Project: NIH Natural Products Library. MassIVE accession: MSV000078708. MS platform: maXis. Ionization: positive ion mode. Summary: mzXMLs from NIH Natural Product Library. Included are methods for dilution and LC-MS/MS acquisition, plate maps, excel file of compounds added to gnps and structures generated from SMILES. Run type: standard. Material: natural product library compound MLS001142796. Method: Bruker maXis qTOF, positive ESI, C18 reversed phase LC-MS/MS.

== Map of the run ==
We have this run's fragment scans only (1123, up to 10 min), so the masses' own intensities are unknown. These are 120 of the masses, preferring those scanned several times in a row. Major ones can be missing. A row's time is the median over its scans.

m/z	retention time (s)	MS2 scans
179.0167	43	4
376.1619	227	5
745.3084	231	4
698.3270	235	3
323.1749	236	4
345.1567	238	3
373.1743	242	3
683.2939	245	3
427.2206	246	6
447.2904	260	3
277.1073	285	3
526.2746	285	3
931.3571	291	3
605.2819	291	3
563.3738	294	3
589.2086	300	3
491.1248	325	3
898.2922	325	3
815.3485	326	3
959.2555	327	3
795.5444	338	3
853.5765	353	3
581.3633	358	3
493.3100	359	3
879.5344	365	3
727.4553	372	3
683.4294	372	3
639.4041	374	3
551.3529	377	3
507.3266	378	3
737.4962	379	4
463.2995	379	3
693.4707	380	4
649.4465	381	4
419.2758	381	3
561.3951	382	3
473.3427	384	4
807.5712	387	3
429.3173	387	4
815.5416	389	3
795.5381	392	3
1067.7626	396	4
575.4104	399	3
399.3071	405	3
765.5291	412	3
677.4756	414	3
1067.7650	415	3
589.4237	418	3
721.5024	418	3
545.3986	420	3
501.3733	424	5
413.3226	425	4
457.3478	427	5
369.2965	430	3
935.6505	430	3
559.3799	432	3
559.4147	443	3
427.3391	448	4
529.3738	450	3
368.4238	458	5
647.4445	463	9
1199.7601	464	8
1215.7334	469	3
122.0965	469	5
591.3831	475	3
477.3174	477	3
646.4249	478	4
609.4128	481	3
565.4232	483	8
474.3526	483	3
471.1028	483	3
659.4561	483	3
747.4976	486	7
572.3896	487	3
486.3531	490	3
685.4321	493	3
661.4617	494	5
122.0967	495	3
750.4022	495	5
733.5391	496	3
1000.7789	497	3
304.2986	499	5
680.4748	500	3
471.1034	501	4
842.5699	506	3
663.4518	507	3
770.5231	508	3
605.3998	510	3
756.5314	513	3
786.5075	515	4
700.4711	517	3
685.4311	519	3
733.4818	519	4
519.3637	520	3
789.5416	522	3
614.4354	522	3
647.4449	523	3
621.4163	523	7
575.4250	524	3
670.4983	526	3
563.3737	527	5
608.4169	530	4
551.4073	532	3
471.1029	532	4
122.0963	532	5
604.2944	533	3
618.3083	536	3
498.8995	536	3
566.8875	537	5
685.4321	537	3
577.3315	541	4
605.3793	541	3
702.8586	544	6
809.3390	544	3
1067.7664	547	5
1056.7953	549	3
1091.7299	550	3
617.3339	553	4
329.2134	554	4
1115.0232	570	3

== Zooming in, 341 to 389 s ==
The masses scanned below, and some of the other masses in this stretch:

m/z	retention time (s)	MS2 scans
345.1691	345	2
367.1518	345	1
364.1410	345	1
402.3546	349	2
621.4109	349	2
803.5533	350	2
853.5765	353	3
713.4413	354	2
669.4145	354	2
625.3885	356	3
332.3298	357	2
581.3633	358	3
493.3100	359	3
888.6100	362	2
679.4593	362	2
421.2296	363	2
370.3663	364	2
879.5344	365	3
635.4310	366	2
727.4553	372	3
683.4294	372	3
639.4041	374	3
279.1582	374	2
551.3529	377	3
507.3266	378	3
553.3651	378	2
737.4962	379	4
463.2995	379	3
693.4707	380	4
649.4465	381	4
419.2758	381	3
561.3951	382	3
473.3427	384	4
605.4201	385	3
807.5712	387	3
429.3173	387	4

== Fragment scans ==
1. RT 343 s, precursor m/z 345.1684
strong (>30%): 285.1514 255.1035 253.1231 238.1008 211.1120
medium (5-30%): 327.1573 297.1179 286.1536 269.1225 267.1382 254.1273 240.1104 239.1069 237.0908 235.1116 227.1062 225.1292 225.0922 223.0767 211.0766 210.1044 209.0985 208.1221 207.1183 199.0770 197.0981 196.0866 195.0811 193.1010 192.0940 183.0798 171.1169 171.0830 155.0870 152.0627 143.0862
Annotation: Ion C20H25O5+, likely [M+H]+ of C20H24O5; structure open. Class: Benzopyrans.
Candidates for C20H24O5 [M+H]+, with the chance of each:
- Eriostoic acid, COc1c2c(c(CCC(=O)O)c3c1C=CC(C)(C)O3)OC(C)(C)C=C2: 0.09
- Eriostemoic acid, COc1c2c(c3c(c1CCC(=O)O)OC(C)(C)C=C3)OC(C)(C)C=C2: 0.07
- other: 0.84
Peak formulas, by exact mass:
- 327.1573 C20H23O4+
- 285.1514 C18H21O3+
- 267.1382 C18H19O2+
- 255.1035 C16H15O3+
- 253.1231 C17H17O2+
- 235.1116 C17H15O+
- 227.1062 C15H15O2+
- 225.1292 C16H17O+
- 225.0922 C15H13O2+
- 211.1120 C15H15O+
- 211.0766 C14H11O2+
- 209.0985 C15H13O+
- 207.1183 C16H15+
- 199.0770 C13H11O2+
- 197.0981 C14H13O+
- 195.0811 C14H11O+
- 193.1010 C15H13+
- 183.0798 C13H11O+
- 171.1169 C13H15+
- 155.0870 C12H11+
- 143.0862 C11H11+

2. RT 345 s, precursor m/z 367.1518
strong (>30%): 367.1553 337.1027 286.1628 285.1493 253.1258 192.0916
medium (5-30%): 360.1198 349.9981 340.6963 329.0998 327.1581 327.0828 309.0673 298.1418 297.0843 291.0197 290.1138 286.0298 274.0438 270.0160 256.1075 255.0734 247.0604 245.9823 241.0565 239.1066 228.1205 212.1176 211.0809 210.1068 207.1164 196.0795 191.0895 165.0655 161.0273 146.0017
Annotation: Appears at about the same time as scan 1, and the two masses fit one molecule, C20H24O5, as [M+H]+ there and [M+Na]+ here. So this ion is probably C20H24NaO5+.

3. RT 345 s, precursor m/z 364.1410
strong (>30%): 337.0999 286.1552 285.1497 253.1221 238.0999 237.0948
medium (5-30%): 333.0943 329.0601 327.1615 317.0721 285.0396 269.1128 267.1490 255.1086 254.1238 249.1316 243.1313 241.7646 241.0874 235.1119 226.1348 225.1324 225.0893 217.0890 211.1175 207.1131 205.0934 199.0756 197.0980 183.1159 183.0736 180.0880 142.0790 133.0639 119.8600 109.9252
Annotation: Formula candidates: C18H22NO7+ 0.14. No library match.

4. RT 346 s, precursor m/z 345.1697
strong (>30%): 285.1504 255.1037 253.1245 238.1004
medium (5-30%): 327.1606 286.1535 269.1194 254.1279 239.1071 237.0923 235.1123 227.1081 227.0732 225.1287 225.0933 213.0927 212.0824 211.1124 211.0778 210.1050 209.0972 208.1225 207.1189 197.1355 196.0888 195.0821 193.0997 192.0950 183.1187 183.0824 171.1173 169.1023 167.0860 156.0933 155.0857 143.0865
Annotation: Ion C20H25O5+, likely [M+H]+ of C20H24O5; structure open. Class: Benzopyrans.
Candidates for C20H24O5 [M+H]+, with the chance of each:
- Eriostoic acid, COc1c2c(c(CCC(=O)O)c3c1C=CC(C)(C)O3)OC(C)(C)C=C2: 0.09
- Eriostemoic acid, COc1c2c(c3c(c1CCC(=O)O)OC(C)(C)C=C3)OC(C)(C)C=C2: 0.07
- other: 0.84
Peak formulas, by exact mass:
- 327.1606 C20H23O4+
- 285.1504 C18H21O3+
- 269.1194 C17H17O3+
- 255.1037 C16H15O3+
- 253.1245 C17H17O2+
- 239.1071 C16H15O2+
- 235.1123 C17H15O+
- 227.1081 C15H15O2+
- 227.0732 C14H11O3+
- 225.1287 C16H17O+
- 225.0933 C15H13O2+
- 213.0927 C14H13O2+
- 211.1124 C15H15O+
- 211.0778 C14H11O2+
- 209.0972 C15H13O+
- 207.1189 C16H15+
- 195.0821 C14H11O+
- 183.1187 C14H15+
- 183.0824 C13H11O+
- 171.1173 C13H15+
- 169.1023 C13H13+
- 167.0860 C13H11+
- 155.0857 C12H11+
- 143.0865 C11H11+

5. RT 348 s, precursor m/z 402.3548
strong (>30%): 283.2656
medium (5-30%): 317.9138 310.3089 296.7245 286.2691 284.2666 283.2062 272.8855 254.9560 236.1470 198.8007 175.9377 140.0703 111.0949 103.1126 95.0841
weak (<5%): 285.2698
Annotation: Ion formula probably C23H48NO4+. A better scan would help confirm this.
Peak formulas, by exact mass:
- 310.3089 C20H40NO+
- 283.2656 C18H35O2+
- 140.0703 C7H10NO2+
- 103.1126 C6H15O+
- 95.0841 C7H11+

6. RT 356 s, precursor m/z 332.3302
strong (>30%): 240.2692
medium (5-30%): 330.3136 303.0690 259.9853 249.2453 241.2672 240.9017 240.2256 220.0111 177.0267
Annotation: The ion is C23H42N+. A better scan would help confirm this.

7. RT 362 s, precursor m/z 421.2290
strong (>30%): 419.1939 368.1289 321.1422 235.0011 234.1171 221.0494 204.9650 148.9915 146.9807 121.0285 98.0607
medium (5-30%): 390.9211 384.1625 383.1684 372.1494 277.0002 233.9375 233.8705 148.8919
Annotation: The ion is C18H39NaO7P+.

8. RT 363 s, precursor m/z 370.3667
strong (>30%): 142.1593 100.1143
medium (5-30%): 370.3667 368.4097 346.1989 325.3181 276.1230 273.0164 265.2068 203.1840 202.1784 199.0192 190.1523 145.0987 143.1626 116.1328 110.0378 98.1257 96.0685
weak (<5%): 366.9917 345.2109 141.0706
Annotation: Ion formula probably C23H48NO2+. A better scan would help confirm this.
Peak formulas, by exact mass:
- 370.3667 C23H48NO2+ precursor
- 202.1784 C11H24NO2+
- 142.1593 C9H20N+
- 100.1143 C6H14N+

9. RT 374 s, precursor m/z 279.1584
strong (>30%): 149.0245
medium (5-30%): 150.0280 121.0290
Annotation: Ion C16H23O4+, likely [M+H]+ of C16H22O4; structure open. Class: Benzene and substituted derivatives.
Candidates for C16H22O4 [M+H]+, with the chance of each:
- Dibutyl phthalate, CCCCOC(=O)c1ccccc1C(=O)OCCCC: 0.25
- Diisobutyl phthalate, CC(C)COC(=O)c1ccccc1C(=O)OCC(C)C: 0.12
- Butyl isobutyl phthalate, CCCCOC(=O)c1ccccc1C(=O)OCC(C)C: 0.04
- other: 0.59
Peak formulas, by exact mass:
- 149.0245 C8H5O3+
- 121.0290 C7H5O2+

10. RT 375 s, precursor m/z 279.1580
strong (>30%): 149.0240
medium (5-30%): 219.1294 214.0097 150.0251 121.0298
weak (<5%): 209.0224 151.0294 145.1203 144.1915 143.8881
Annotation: Ion C16H23O4+, likely [M+H]+ of C16H22O4; structure open. Class: Benzene and substituted derivatives.
Peak formulas, by exact mass:
- 149.0240 C8H5O3+
- 121.0298 C7H5O2+

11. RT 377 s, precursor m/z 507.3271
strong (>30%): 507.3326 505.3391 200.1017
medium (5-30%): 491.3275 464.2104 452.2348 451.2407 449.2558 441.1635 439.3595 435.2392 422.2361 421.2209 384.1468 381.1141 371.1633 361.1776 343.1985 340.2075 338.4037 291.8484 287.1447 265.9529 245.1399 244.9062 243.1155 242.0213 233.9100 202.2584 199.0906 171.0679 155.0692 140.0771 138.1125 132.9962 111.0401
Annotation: Ion formula probably C29H47O7+. A better scan would help confirm this. Much of the strong signal is not assigned to this ion.

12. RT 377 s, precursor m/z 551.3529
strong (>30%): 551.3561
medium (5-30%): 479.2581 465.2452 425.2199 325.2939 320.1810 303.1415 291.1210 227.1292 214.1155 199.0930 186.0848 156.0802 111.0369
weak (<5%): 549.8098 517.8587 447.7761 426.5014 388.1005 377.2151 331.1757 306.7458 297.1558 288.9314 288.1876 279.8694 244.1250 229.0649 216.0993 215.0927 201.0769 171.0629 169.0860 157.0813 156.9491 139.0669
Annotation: Formula: undetermined. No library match.

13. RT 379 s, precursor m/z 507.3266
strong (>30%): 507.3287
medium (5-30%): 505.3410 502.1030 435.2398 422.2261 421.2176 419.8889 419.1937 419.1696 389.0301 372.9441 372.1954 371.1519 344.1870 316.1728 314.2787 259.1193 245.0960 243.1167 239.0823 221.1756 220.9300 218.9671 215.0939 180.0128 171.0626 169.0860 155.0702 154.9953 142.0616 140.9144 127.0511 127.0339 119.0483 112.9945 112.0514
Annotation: Ion formula probably C29H47O7+. A better scan would help confirm this.

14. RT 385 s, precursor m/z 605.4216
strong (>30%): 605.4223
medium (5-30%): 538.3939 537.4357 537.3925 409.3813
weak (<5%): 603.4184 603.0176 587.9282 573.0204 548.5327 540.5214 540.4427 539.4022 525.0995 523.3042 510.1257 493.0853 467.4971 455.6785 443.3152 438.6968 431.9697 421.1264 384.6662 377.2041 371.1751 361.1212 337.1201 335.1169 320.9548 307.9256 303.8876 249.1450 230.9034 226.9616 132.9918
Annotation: Ion formula probably C30H62NaO10+. Another ion of the same compound would help confirm this.

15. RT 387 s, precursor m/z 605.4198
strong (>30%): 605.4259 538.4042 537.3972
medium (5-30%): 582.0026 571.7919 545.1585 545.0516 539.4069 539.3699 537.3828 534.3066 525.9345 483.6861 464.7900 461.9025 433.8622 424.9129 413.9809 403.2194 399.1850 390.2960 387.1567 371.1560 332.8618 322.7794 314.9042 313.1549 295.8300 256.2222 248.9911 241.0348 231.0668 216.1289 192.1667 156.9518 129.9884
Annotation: Ion formula probably C30H62NaO10+. Another ion of the same compound would help confirm this. Much of the strong signal is not assigned to this ion.

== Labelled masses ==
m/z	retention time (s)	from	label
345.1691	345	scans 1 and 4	probably C20H24O5 [M+H]+
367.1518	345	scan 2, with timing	probably [M+Na]+ of the molecule that gives 345.1691 (C20H24O5)
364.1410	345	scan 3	no label
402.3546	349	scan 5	tentatively C23H48NO4+
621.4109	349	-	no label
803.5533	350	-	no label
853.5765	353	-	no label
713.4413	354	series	likely a PEG-type polymer or detergent, one of a series with steps of C2H4O
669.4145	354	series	likely a PEG-type polymer or detergent, one of a series with steps of C2H4O
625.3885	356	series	likely a PEG-type polymer or detergent, one of a series with steps of C2H4O
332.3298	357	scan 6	probably C23H42N+
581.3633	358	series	likely a PEG-type polymer or detergent, one of a series with steps of C2H4O
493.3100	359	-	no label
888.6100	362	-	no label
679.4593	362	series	likely a PEG-type polymer or detergent, one of a series with steps of C2H4O
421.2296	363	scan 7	probably C18H39NaO7P+
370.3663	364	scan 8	tentatively C23H48NO2+
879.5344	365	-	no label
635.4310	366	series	likely a PEG-type polymer or detergent, one of a series with steps of C2H4O
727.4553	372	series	likely a PEG-type polymer or detergent, one of a series with steps of C2H4O
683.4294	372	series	likely a PEG-type polymer or detergent, one of a series with steps of C2H4O
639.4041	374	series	likely a PEG-type polymer or detergent, one of a series with steps of C2H4O
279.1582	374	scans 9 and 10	probably C16H22O4 [M+H]+
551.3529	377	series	likely a PEG-type polymer or detergent, one of a series with steps of C2H4O
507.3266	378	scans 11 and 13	tentatively C29H47O7+ (the spectrum may be mixed), in a PEG-type series, so probably a contaminant
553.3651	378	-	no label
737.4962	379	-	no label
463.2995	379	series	likely a PEG-type polymer or detergent, one of a series with steps of C2H4O
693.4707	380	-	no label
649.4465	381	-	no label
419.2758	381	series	likely a PEG-type polymer or detergent, one of a series with steps of C2H4O
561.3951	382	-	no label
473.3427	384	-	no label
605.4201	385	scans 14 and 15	tentatively C30H62NaO10+
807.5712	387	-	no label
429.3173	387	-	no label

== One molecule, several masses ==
- At 345 s, 2 masses probably come from one molecule, C20H24O5: 345.1691 [M+H]+ and 367.1518 [M+Na]+.